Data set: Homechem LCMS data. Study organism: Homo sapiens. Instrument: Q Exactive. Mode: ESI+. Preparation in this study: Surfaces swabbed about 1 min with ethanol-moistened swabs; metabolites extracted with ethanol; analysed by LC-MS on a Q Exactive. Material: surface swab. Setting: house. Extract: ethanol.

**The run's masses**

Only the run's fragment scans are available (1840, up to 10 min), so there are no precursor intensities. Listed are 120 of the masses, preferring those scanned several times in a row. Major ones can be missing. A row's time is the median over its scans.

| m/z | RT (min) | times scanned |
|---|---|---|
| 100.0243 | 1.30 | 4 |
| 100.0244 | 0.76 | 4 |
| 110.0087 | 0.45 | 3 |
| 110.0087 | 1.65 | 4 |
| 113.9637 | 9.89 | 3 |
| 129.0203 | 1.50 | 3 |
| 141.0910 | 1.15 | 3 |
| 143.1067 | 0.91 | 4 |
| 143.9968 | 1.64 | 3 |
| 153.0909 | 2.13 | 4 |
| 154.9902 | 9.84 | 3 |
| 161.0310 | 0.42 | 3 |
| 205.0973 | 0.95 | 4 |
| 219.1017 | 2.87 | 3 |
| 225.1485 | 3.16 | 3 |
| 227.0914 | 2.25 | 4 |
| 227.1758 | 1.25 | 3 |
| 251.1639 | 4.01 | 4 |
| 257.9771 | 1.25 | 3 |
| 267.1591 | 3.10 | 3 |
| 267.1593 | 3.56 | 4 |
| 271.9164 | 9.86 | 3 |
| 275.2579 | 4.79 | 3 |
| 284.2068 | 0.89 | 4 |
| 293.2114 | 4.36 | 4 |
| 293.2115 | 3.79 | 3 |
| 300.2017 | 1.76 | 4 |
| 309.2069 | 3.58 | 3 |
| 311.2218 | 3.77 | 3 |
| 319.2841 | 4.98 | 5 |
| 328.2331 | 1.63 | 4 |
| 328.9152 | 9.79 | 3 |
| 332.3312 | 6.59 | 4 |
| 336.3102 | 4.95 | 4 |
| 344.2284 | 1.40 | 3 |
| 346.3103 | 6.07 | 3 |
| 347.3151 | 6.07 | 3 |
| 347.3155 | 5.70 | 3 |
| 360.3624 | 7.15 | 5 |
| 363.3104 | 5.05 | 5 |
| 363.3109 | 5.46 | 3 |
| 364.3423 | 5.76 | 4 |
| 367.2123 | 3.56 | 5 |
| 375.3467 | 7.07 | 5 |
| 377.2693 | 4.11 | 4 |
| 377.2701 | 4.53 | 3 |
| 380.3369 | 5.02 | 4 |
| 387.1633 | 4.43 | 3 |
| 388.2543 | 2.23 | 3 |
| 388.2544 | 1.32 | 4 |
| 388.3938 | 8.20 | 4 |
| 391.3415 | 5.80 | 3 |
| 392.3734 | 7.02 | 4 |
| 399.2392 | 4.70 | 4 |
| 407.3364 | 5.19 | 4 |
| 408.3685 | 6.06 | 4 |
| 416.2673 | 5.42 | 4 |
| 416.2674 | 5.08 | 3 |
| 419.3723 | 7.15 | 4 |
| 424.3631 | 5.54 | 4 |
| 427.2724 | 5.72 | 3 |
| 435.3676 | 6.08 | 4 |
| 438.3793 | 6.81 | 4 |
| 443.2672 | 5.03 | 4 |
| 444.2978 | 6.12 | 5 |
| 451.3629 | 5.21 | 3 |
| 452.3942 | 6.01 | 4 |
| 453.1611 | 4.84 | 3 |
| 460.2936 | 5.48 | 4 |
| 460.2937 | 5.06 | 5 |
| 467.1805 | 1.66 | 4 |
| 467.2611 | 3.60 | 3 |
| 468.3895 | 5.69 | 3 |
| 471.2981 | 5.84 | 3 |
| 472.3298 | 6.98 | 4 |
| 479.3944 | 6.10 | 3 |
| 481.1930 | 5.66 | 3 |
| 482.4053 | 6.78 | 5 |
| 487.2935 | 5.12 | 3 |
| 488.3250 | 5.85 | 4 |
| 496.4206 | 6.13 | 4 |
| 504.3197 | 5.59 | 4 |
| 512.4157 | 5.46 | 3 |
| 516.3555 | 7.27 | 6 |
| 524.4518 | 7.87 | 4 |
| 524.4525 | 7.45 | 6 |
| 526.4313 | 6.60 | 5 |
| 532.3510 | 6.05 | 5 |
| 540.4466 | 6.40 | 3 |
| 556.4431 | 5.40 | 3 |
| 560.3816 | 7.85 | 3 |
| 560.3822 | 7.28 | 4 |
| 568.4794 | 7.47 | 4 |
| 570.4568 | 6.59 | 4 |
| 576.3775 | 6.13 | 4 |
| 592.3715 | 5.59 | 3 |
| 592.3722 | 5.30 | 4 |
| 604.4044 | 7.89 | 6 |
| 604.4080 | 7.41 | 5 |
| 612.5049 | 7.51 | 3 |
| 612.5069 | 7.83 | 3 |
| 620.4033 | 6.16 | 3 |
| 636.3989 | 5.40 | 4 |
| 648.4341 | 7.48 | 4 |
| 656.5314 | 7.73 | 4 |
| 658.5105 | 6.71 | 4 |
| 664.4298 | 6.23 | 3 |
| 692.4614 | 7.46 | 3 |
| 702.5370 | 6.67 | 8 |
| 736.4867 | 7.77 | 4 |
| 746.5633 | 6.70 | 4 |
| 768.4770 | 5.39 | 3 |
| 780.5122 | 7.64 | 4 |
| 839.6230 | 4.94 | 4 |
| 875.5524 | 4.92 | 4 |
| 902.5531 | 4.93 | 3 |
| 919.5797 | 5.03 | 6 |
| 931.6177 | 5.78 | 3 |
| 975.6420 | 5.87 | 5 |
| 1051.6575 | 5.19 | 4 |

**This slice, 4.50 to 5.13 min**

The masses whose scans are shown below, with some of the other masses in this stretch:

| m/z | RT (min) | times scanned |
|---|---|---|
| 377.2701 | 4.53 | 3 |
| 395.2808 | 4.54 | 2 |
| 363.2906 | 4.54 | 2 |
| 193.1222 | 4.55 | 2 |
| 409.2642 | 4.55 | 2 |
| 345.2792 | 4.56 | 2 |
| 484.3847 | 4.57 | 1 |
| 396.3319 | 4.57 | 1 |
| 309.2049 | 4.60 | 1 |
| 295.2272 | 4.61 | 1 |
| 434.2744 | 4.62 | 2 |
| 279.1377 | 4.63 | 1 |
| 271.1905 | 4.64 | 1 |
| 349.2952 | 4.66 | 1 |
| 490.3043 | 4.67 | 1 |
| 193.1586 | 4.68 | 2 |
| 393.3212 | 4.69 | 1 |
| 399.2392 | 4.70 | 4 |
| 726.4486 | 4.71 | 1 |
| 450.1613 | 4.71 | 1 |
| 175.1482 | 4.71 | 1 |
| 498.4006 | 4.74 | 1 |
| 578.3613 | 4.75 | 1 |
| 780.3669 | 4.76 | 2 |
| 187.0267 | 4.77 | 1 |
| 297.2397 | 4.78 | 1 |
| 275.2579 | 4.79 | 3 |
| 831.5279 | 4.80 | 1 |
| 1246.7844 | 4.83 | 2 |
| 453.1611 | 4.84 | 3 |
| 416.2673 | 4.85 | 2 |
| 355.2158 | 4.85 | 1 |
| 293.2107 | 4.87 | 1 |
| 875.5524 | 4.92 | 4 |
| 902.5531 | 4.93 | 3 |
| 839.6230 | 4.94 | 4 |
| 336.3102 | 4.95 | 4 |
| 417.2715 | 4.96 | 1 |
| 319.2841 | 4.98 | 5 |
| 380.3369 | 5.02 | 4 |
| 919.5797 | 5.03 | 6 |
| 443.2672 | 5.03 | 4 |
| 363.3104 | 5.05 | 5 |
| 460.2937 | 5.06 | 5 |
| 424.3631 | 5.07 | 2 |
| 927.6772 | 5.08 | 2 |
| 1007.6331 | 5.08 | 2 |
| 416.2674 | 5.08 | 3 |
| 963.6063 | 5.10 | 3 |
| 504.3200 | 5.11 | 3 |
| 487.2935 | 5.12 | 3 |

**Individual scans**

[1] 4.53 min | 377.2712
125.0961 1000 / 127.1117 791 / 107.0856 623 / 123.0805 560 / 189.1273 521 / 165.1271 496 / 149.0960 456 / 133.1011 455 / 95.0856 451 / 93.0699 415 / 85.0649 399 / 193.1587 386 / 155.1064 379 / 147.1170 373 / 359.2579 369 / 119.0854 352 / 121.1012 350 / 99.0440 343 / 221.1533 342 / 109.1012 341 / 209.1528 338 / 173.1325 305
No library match. Candidate ion formulas, none certain: C20H41O4S+ 0.88. The first would be C20H40O4S as [M+H]+. If C20H41O4S+: assigned ions: 193.1587 C13H21O+, 189.1273 C13H17O+, 173.1325 C13H17+, 165.1271 C11H17O+, 155.1064 C9H15O2+, 149.0960 C10H13O+, 147.1170 C11H15+, 127.1117 C8H15O+, 125.0961 C8H13O+, 123.0805 C8H11O+, 121.1012 C9H13+, 119.0854 C9H11+, 109.1012 C8H13+, 107.0856 C8H11+, 99.0440 C5H7O2+, 95.0856 C7H11+, 93.0699 C7H9+, 85.0649 C5H9O+.

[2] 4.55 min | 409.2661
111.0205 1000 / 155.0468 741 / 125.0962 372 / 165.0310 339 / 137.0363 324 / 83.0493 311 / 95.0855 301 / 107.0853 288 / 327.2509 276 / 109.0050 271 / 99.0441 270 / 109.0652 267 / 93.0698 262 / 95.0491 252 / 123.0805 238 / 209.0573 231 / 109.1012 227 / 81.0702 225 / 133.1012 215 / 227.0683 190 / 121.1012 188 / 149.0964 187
Ion formula probably C20H38N2NaO5+. This ion alone may not settle the call. Confidence 0.59.
Fragment ions:
  81.0702 = C6H9+
  83.0493 = C5H7O+
  93.0698 = C7H9+
  95.0491 = C6H7O+
  95.0855 = C7H11+
  99.0441 = C5H7O2+
  107.0853 = C8H11+
  109.0652 = C7H9O+
  109.1012 = C8H13+
  121.1012 = C9H13+
  123.0805 = C8H11O+
  125.0962 = C8H13O+
  149.0964 = C10H13O+
  327.2509 = C17H36NaO4+ loss of C3H2N2O

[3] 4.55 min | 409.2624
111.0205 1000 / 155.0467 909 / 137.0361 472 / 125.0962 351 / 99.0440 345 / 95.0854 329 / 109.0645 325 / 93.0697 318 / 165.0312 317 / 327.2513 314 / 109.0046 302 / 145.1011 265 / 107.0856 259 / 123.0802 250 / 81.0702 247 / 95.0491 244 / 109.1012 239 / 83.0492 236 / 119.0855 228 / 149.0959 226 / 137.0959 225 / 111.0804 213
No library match. Formula: undetermined. Small ions: 149.0959 C10H13O+, 145.1011 C11H13+, 137.0959 C9H13O+, 125.0962 C8H13O+, 123.0802 C8H11O+, 119.0855 C9H11+, 111.0804 C7H11O+, 109.1012 C8H13+, 109.0645 C7H9O+, 107.0856 C8H11+, 99.0440 C5H7O2+, 95.0854 C7H11+, 95.0491 C6H7O+, 93.0697 C7H9+, 83.0492 C5H7O+, 81.0702 C6H9+.

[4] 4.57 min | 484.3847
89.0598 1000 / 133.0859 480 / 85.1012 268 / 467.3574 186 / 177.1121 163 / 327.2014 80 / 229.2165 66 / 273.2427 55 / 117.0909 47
[M+NH4]+ of C24H50O8; a weak lead is CCCCCCCCCCOCCOCCOCCOCCOCCOCCOCCO or something close to it. Confidence 0.65. Likely class: Organooxygen compounds.
Fragment ions:
  85.1012 = C6H13+
  89.0598 = C4H9O2+
  117.0909 = C6H13O2+
  177.1121 = C8H17O4+
  229.2165 = C14H29O2+
  327.2014 = C14H31O8+ loss of C10H23N
  467.3574 = C24H51O8+ loss of NH3

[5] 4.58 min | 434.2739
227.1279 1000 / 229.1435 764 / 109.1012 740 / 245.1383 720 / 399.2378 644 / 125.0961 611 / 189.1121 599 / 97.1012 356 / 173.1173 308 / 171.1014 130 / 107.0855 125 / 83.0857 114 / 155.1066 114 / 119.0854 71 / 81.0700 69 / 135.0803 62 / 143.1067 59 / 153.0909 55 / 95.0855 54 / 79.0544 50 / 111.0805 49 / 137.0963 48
C21H40NO8+; most likely C21H36O8 as [M+NH4]+. No structure assigned. Confidence 0.98.
Fragment ions:
  79.0544 = C6H7+
  81.0700 = C6H9+
  83.0857 = C6H11+
  95.0855 = C7H11+
  97.1012 = C7H13+
  107.0855 = C8H11+
  109.1012 = C8H13+
  111.0805 = C7H11O+
  119.0854 = C9H11+
  125.0961 = C8H13O+
  135.0803 = C9H11O+
  137.0963 = C9H13O+
  143.1067 = C8H15O2+
  153.0909 = C9H13O2+
  155.1066 = C9H15O2+
  171.1014 = C9H15O3+
  173.1173 = C9H17O3+
  189.1121 = C9H17O4+
  227.1279 = C12H19O4+
  229.1435 = C12H21O4+
  245.1383 = C12H21O5+ loss of C9H19NO3
  399.2378 = C21H35O7+ loss of H2O + NH3

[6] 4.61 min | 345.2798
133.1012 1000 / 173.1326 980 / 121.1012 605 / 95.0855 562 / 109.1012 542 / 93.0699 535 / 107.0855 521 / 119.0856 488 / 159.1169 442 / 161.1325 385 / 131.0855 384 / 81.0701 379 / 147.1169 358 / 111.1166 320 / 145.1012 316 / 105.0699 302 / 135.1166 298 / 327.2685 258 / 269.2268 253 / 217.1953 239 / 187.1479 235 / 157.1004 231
Composition C23H37O2+; not identified further. Confidence 0.94.
Fragment ions:
  81.0701 = C6H9+
  93.0699 = C7H9+
  95.0855 = C7H11+
  105.0699 = C8H9+
  107.0855 = C8H11+
  109.1012 = C8H13+
  111.1166 = C8H15+
  119.0856 = C9H11+
  121.1012 = C9H13+
  131.0855 = C10H11+
  135.1166 = C10H15+
  145.1012 = C11H13+
  147.1169 = C11H15+ loss of C12H22O2
  157.1004 = C12H13+ loss of C11H24O2
  159.1169 = C12H15+ loss of C11H22O2
  161.1325 = C12H17+ loss of C11H20O2
  173.1326 = C13H17+ loss of C10H20O2
  187.1479 = C14H19+ loss of C9H18O2
  217.1953 = C16H25+ loss of C7H12O2
  269.2268 = C20H29+ loss of C3H8O2
  327.2685 = C23H35O+ loss of H2O

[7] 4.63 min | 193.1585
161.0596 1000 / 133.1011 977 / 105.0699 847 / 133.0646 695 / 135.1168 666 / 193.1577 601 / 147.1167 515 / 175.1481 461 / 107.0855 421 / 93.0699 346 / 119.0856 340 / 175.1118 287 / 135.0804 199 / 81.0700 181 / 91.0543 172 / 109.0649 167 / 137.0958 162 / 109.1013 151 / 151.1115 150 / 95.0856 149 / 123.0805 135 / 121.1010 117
Composition C13H21O+; not identified further. Confidence 1.00.
Fragment ions:
  81.0700 = C6H9+ loss of C7H12O
  91.0543 = C7H7+ loss of C6H14O
  93.0699 = C7H9+ loss of C6H12O
  95.0856 = C7H11+ loss of C6H10O
  105.0699 = C8H9+ loss of C5H12O
  107.0855 = C8H11+ loss of C5H10O
  109.0649 = C7H9O+ loss of C6H12
  109.1013 = C8H13+ loss of C5H8O
  119.0856 = C9H11+ loss of C4H10O
  121.1010 = C9H13+ loss of C4H8O
  123.0805 = C8H11O+ loss of C5H10
  135.0804 = C9H11O+ loss of C4H10
  135.1168 = C10H15+ loss of C3H6O
  137.0958 = C9H13O+ loss of C4H8
  147.1167 = C11H15+ loss of C2H6O
  151.1115 = C10H15O+ loss of C3H6
  175.1481 = C13H19+ loss of H2O
  193.1577 = C13H21O+ precursor

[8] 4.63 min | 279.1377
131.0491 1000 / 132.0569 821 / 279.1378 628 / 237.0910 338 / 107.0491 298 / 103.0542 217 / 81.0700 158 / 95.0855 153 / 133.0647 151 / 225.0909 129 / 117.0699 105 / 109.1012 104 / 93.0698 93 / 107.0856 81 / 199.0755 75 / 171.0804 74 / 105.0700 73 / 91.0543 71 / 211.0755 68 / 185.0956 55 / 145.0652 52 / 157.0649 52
Ion formula probably C19H19O2+. Confidence 0.68.
Fragment ions:
  81.0700 = C6H9+ loss of C13H10O2
  91.0543 = C7H7+ loss of C12H12O2
  93.0698 = C7H9+ loss of C12H10O2
  95.0855 = C7H11+ loss of C12H8O2
  103.0542 = C8H7+ loss of C11H12O2
  105.0700 = C8H9+ loss of C11H10O2
  107.0491 = C7H7O+ loss of C12H12O
  107.0856 = C8H11+ loss of C11H8O2
  109.1012 = C8H13+ loss of C11H6O2
  117.0699 = C9H9+ loss of C10H10O2
  131.0491 = C9H7O+ loss of C10H12O
  132.0569 = C9H8O+•
  133.0647 = C9H9O+ loss of C10H10O
  145.0652 = C10H9O+ loss of C9H10O
  157.0649 = C11H9O+ loss of C8H10O
  171.0804 = C12H11O+ loss of C7H8O
  185.0956 = C13H13O+ loss of C6H6O
  199.0755 = C13H11O2+ loss of C6H8
  211.0755 = C14H11O2+ loss of C5H8
  225.0909 = C15H13O2+ loss of C4H6
  237.0910 = C16H13O2+ loss of C3H6
  279.1378 = C19H19O2+ precursor

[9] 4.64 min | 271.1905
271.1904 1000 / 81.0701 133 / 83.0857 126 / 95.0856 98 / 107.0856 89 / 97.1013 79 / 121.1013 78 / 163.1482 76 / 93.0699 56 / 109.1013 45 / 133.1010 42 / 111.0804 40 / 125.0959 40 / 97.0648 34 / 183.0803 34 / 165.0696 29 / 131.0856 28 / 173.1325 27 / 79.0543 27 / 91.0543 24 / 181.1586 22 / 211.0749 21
Composition C15H27O4+; not identified further. Confidence 1.00.
Fragment ions:
  79.0543 = C6H7+ loss of C9H20O4
  81.0701 = C6H9+ loss of C9H18O4
  83.0857 = C6H11+ loss of C9H16O4
  91.0543 = C7H7+
  93.0699 = C7H9+ loss of C8H18O4
  95.0856 = C7H11+ loss of C8H16O4
  97.0648 = C6H9O+ loss of C9H18O3
  97.1013 = C7H13+ loss of C8H14O4
  107.0856 = C8H11+ loss of C7H16O4
  109.1013 = C8H13+ loss of C7H14O4
  111.0804 = C7H11O+ loss of C8H16O3
  121.1013 = C9H13+ loss of C6H14O4
  125.0959 = C8H13O+ loss of C7H14O3
  131.0856 = C10H11+
  163.1482 = C12H19+ loss of C3H8O4
  173.1325 = C13H17+
  181.1586 = C12H21O+ loss of C3H6O3
  271.1904 = C15H27O4+ precursor

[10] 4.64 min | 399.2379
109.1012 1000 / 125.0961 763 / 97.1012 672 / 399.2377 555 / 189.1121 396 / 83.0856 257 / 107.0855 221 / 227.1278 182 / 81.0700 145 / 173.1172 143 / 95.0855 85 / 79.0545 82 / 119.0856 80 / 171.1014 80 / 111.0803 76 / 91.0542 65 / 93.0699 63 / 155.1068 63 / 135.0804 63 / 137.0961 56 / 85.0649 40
Composition C21H35O7+; not identified further. Confidence 0.94.
Fragment ions:
  79.0545 = C6H7+
  81.0700 = C6H9+
  83.0856 = C6H11+
  85.0649 = C5H9O+
  91.0542 = C7H7+
  93.0699 = C7H9+
  95.0855 = C7H11+
  97.1012 = C7H13+
  107.0855 = C8H11+
  109.1012 = C8H13+
  111.0803 = C7H11O+
  119.0856 = C9H11+
  125.0961 = C8H13O+
  135.0804 = C9H11O+
  137.0961 = C9H13O+
  155.1068 = C9H15O2+
  171.1014 = C9H15O3+
  173.1172 = C9H17O3+
  189.1121 = C9H17O4+
  227.1278 = C12H19O4+ loss of C9H16O3
  399.2377 = C21H35O7+ precursor

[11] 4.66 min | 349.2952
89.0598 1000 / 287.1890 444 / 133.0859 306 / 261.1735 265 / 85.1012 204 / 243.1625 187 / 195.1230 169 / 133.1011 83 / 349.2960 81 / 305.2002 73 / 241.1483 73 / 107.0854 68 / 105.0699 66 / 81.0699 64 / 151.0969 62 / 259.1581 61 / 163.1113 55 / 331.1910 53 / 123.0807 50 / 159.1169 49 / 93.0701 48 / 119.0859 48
[M+H]+ of C19H40O5; a weak lead is 2-[2-[2-(2-undecoxyethoxy)ethoxy]ethoxy]ethanol, CCCCCCCCCCCOCCOCCOCCOCCO or something close to it. Confidence 0.50. Likely class: Organooxygen compounds.
Ranked candidates for C19H40O5 [M+H]+:
  2-[2-[2-(2-undecoxyethoxy)ethoxy]ethoxy]ethanol, CCCCCCCCCCCOCCOCCOCCOCCO: 37%
  something else: 63%
Fragment ions:
  81.0699 = C6H9+
  85.1012 = C6H13+
  93.0701 = C7H9+
  105.0699 = C8H9+
  107.0854 = C8H11+
  119.0859 = C9H11+
  123.0807 = C8H11O+
  151.0969 = C6H15O4+ loss of C13H26O
  159.1169 = C12H15+
  163.1113 = C11H15O+
  195.1230 = C8H19O5+ loss of C11H22
  349.2960 = C19H41O5+ precursor

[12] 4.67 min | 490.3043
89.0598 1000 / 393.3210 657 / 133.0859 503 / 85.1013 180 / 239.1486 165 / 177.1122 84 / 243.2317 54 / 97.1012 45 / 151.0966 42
C21H48NO9S+; most likely C21H44O9S as [M+NH4]+. No structure assigned. Confidence 0.95. Likely class: Organic sulfuric acids and derivatives.
Ranked candidates for C21H44O9S [M+NH4]+:
  CCCCCCCCCCCOCCOCCOCCOCCOCCOS(=O)(=O)O (in silico): 19%
  something else: 81%
Fragment ions:
  85.1013 = C6H13+
  89.0598 = C4H9O2+
  97.1012 = C7H13+
  151.0966 = C6H15O4+
  177.1122 = C8H17O4+
  239.1486 = C10H23O6+
  243.2317 = C15H31O2+
  393.3210 = C21H45O6+ loss of H3NO3S

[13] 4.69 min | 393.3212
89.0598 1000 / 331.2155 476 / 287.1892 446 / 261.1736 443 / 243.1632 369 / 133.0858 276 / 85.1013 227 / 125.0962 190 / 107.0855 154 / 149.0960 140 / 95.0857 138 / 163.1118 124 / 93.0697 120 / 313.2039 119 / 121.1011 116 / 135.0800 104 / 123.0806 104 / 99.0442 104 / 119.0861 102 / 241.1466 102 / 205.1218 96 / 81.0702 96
Ion formula probably C21H45O6+. This spectrum alone may not be enough to confirm it. Confidence 0.55.
Ranked candidates for C21H44O6 [M+H]+:
  2-[2-[2-[2-(2-undecoxyethoxy)ethoxy]ethoxy]ethoxy]ethanol, CCCCCCCCCCCOCCOCCOCCOCCOCCO: 25%
  something else: 75%
Fragment ions:
  81.0702 = C6H9+
  85.1013 = C6H13+
  93.0697 = C7H9+
  95.0857 = C7H11+
  99.0442 = C5H7O2+
  107.0855 = C8H11+
  119.0861 = C9H11+
  121.1011 = C9H13+
  123.0806 = C8H11O+
  125.0962 = C8H13O+
  135.0800 = C9H11O+
  149.0960 = C10H13O+
  163.1118 = C11H15O+

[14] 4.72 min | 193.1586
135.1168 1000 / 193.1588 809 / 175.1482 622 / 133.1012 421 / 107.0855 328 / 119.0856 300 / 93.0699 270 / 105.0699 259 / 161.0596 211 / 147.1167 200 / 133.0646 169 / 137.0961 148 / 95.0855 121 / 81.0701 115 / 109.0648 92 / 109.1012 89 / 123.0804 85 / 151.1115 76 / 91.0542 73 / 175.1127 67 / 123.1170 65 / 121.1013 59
C13H21O+; most likely C13H20O as [M+H]+. No structure assigned. Confidence 0.78.
Ranked candidates for C13H20O [M+H]+:
  Ionone, CC(=O)C=CC1C(C)=CCCC1(C)C: 10%
  1-(3-methyl-6-prop-1-en-2-ylcyclohex-2-en-1-yl)propan-2-one, C=C(C)C1CCC(C)=CC1CC(C)=O: 5%
  pseudoionone, CC(=O)C=CC=C(C)CCC=C(C)C: 4%
  something else: 81%
Fragment ions:
  81.0701 = C6H9+ loss of C7H12O
  91.0542 = C7H7+ loss of C6H14O
  93.0699 = C7H9+ loss of C6H12O
  95.0855 = C7H11+ loss of C6H10O
  105.0699 = C8H9+ loss of C5H12O
  107.0855 = C8H11+ loss of C5H10O
  109.0648 = C7H9O+ loss of C6H12
  109.1012 = C8H13+ loss of C5H8O
  119.0856 = C9H11+ loss of C4H10O
  121.1013 = C9H13+ loss of C4H8O
  123.0804 = C8H11O+ loss of C5H10
  123.1170 = C9H15+ loss of C4H6O
  135.1168 = C10H15+ loss of C3H6O
  137.0961 = C9H13O+ loss of C4H8
  147.1167 = C11H15+ loss of C2H6O
  151.1115 = C10H15O+ loss of C3H6
  175.1482 = C13H19+ loss of H2O
  193.1588 = C13H21O+ precursor

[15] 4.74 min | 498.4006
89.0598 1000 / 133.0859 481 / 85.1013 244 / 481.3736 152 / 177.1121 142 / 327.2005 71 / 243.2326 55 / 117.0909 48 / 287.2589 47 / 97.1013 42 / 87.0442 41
[M+NH4]+ of C25H52O8; a weak lead is CCCCCCCCCCCOCCOCCOCCOCCOCCOCCOCCO or something close to it. Confidence 0.56. Likely class: Organooxygen compounds.
Fragment ions:
  85.1013 = C6H13+
  87.0442 = C4H7O2+
  89.0598 = C4H9O2+
  97.1013 = C7H13+
  117.0909 = C6H13O2+
  177.1121 = C8H17O4+
  243.2326 = C15H31O2+
  327.2005 = C14H31O8+ loss of C11H25N
  481.3736 = C25H53O8+ loss of NH3

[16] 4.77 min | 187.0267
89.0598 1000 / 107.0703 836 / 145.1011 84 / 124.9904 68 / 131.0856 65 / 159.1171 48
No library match. Candidate ion formulas, none certain: C4H11O6S+ 0.77. The first would be C4H10O6S as [M+H]+. If C4H11O6S+: assigned ions: 124.9904 C2H5O4S+, 107.0703 C4H11O3+, 89.0598 C4H9O2+. Losses from the precursor: SO3 to 107.0703.

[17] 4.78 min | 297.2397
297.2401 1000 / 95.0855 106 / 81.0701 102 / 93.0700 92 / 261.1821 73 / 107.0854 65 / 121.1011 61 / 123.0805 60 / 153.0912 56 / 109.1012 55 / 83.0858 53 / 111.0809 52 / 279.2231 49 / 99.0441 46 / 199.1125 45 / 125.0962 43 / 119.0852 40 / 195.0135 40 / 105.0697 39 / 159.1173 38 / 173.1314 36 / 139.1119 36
[M+Na]+ of C16H34O3; probably 2-(2-dodecoxyethoxy)ethanol, CCCCCCCCCCCCOCCOCCO or a near isomer. Confidence 0.71. Likely class: Organooxygen compounds. This ion alone may not settle the call.
Fragment ions:
  81.0701 = C6H9+
  83.0858 = C6H11+
  93.0700 = C7H9+
  95.0855 = C7H11+
  107.0854 = C8H11+
  109.1012 = C8H13+
  111.0809 = C7H11O+
  121.1011 = C9H13+
  125.0962 = C8H13O+
  139.1119 = C9H15O+
  297.2401 = C16H34NaO3+ precursor

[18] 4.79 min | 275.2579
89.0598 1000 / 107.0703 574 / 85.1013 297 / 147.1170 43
Elutes with scan 17, and the two masses fit one molecule, C16H34O3, as [M+Na]+ there and [M+H]+ here. The ion is then C16H35O3+.
Fragment ions:
  85.1013 = C6H13+ loss of C10H22O3
  107.0703 = C4H11O3+ loss of C12H24

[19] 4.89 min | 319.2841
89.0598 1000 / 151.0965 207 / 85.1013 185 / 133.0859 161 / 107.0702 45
Level 2: Triethylene Glycol Monododecyl Ether | C18H38O4 | [M+H]+ | CCCCCCCCCCCCOCCOCCOCCO Branching and double-bond position are not determined by this spectrum.
Fragment ions:
  85.1013 = C6H13+
  107.0702 = C4H11O3+
  151.0965 = C6H15O4+ loss of C12H24

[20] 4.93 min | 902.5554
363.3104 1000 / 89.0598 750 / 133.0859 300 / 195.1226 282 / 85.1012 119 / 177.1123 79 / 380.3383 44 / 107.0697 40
[2M+NH4]+ of C20H42O8S; a weak lead is CCCCCCCCCCCCOCCOCCOCCOCCOS(=O)(=O)O or something close to it. Confidence 0.64. Likely class: Organic sulfuric acids and derivatives. This ion alone may not settle the call.
Fragment ions:
  85.1012 = C6H13+
  89.0598 = C4H9O2+
  107.0697 = C4H11O3+
  177.1123 = C8H17O4+
  195.1226 = C8H19O5+
  363.3104 = C20H43O5+

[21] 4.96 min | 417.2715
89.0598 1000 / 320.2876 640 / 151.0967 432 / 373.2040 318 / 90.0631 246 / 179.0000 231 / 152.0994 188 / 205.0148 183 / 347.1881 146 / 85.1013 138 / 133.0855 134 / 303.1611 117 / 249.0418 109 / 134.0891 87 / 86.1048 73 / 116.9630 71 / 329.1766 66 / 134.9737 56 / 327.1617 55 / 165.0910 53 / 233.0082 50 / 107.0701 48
Composition C18H42NO7S+; not identified further. What was isolated is the M+1 isotope of that ion.

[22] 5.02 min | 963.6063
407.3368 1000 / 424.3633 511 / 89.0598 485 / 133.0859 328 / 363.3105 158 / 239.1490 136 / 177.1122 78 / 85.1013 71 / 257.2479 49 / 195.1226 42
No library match. Formula: undetermined. Small ions: 89.0598 C4H9O2+, 85.1013 C6H13+. Commonly read as 89.0598 (polyethylene glycol unit), though other structures fit.

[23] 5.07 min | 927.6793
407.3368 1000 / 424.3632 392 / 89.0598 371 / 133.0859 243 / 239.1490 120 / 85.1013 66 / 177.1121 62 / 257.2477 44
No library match. Formula: undetermined. Small ions: 89.0598 C4H9O2+, 85.1013 C6H13+. Commonly read as 89.0598 (polyethylene glycol unit), though other structures fit.

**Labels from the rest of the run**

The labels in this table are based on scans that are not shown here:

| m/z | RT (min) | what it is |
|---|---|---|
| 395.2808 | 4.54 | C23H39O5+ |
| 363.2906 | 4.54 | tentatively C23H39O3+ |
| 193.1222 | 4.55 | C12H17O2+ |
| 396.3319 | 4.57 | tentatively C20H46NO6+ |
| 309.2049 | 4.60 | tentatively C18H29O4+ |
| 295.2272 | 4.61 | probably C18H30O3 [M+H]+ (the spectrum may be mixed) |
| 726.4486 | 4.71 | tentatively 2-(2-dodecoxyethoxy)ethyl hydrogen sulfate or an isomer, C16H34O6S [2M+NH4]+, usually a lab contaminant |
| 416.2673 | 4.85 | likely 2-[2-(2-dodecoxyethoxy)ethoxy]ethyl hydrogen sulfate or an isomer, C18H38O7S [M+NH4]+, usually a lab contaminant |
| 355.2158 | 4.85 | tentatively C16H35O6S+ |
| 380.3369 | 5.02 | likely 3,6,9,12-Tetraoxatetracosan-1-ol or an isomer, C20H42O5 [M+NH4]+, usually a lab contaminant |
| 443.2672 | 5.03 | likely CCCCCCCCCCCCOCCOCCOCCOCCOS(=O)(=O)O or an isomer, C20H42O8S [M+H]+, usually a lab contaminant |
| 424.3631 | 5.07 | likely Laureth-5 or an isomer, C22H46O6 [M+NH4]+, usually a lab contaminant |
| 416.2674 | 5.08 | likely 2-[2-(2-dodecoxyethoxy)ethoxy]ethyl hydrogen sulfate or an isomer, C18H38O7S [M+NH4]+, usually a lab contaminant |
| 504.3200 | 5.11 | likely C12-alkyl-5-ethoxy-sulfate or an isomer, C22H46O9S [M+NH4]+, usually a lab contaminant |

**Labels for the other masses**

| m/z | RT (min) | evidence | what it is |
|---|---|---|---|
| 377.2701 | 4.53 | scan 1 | unlabelled |
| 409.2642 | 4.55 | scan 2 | tentatively C20H38N2NaO5+ |
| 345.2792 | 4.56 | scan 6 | C23H37O2+ |
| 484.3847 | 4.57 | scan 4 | tentatively CCCCCCCCCCOCCOCCOCCOCCOCCOCCOCCO or an isomer, C24H50O8 [M+NH4]+, usually a lab contaminant |
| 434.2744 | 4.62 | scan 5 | probably C21H36O8 [M+NH4]+ |
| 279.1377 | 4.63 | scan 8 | tentatively C19H19O2+ |
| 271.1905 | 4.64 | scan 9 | C15H27O4+ |
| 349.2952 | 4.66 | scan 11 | tentatively 2-[2-[2-(2-undecoxyethoxy)ethoxy]ethoxy]ethanol or an isomer, C19H40O5 [M+H]+, usually a lab contaminant |
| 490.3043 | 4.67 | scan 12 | probably C21H44O9S [M+NH4]+ |
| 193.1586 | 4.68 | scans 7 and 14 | probably C13H20O [M+H]+ |
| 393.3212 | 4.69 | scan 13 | tentatively C21H45O6+ |
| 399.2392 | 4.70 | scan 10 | C21H35O7+ |
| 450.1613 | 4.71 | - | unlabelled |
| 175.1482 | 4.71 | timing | probably [M+H-H2O]+ of the molecule that gives 193.1586 (C13H20O) |
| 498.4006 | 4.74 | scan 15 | tentatively CCCCCCCCCCCOCCOCCOCCOCCOCCOCCOCCO or an isomer, C25H52O8 [M+NH4]+, usually a lab contaminant |
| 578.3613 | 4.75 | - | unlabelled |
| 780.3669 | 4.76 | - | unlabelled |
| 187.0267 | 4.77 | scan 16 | unlabelled |
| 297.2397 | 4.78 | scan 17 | likely 2-(2-dodecoxyethoxy)ethanol or an isomer, C16H34O3 [M+Na]+, usually a lab contaminant |
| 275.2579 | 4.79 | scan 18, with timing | probably [M+H]+ of the molecule that gives 297.2397 (likely 2-(2-dodecoxyethoxy)ethanol or an isomer), usually a lab contaminant |
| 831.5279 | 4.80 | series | probably a PEG-type polymer or detergent, in a series with steps of C2H4O |
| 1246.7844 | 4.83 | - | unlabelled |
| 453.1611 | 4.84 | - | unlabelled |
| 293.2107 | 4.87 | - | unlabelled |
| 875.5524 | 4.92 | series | probably a PEG-type polymer or detergent, in a series with steps of C2H4O |
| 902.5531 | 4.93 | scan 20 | tentatively CCCCCCCCCCCCOCCOCCOCCOCCOS(=O)(=O)O or an isomer, C20H42O8S [2M+NH4]+, usually a lab contaminant |
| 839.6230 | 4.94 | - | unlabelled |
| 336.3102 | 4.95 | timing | probably [M+NH4]+ of the molecule that gives 319.2841 (putatively Triethylene Glycol Monododecyl Ether or an isomer), usually a lab contaminant |
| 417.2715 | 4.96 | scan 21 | perhaps an isotope peak of C18H42NO7S+ |
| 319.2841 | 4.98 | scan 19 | putatively Triethylene Glycol Monododecyl Ether or an isomer, C18H38O4 [M+H]+, usually a lab contaminant |
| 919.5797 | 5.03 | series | probably a PEG-type polymer or detergent, in a series with steps of C2H4O |
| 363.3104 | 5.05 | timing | probably [M+H]+ of the molecule that gives 380.3369 (likely 3,6,9,12-Tetraoxatetracosan-1-ol or an isomer), usually a lab contaminant |
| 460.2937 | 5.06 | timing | probably [M+NH4]+ of the molecule that gives 443.2672 (likely CCCCCCCCCCCCOCCOCCOCCOCCOS(=O)(=O)O or an isomer), usually a lab contaminant |
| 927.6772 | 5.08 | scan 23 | unlabelled |
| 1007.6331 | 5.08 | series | probably a PEG-type polymer or detergent, in a series with steps of C2H4O |
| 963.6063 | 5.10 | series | probably a PEG-type polymer or detergent, in a series with steps of C2H4O |
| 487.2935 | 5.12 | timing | probably [M+H]+ of the molecule that gives 504.3200 (likely C12-alkyl-5-ethoxy-sulfate or an isomer), usually a lab contaminant |

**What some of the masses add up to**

- At 4.68 min, 2 masses probably come from one molecule, C13H20O: 193.1586 [M+H]+ and 175.1482 [M+H-H2O]+.
- At 4.78 min, 2 masses probably come from one molecule, likely 2-(2-dodecoxyethoxy)ethanol or an isomer (C16H34O3), usually a lab contaminant: 297.2397 [M+Na]+ and 275.2579 [M+H]+.
- At 4.98 min, 2 masses probably come from one molecule, putatively Triethylene Glycol Monododecyl Ether or an isomer (C18H38O4), usually a lab contaminant: 319.2841 [M+H]+ and 336.3102 [M+NH4]+.
- At 5.02 min, 2 masses probably come from one molecule, likely 3,6,9,12-Tetraoxatetracosan-1-ol or an isomer (C20H42O5), usually a lab contaminant: 380.3369 [M+NH4]+ and 363.3104 [M+H]+.
- At 5.03 min, 2 masses probably come from one molecule, likely CCCCCCCCCCCCOCCOCCOCCOCCOS(=O)(=O)O or an isomer (C20H42O8S), usually a lab contaminant: 443.2672 [M+H]+ and 460.2937 [M+NH4]+.
- At 5.11 min, 2 masses probably come from one molecule, likely C12-alkyl-5-ethoxy-sulfate or an isomer (C22H46O9S), usually a lab contaminant: 504.3200 [M+NH4]+ and 487.2935 [M+H]+.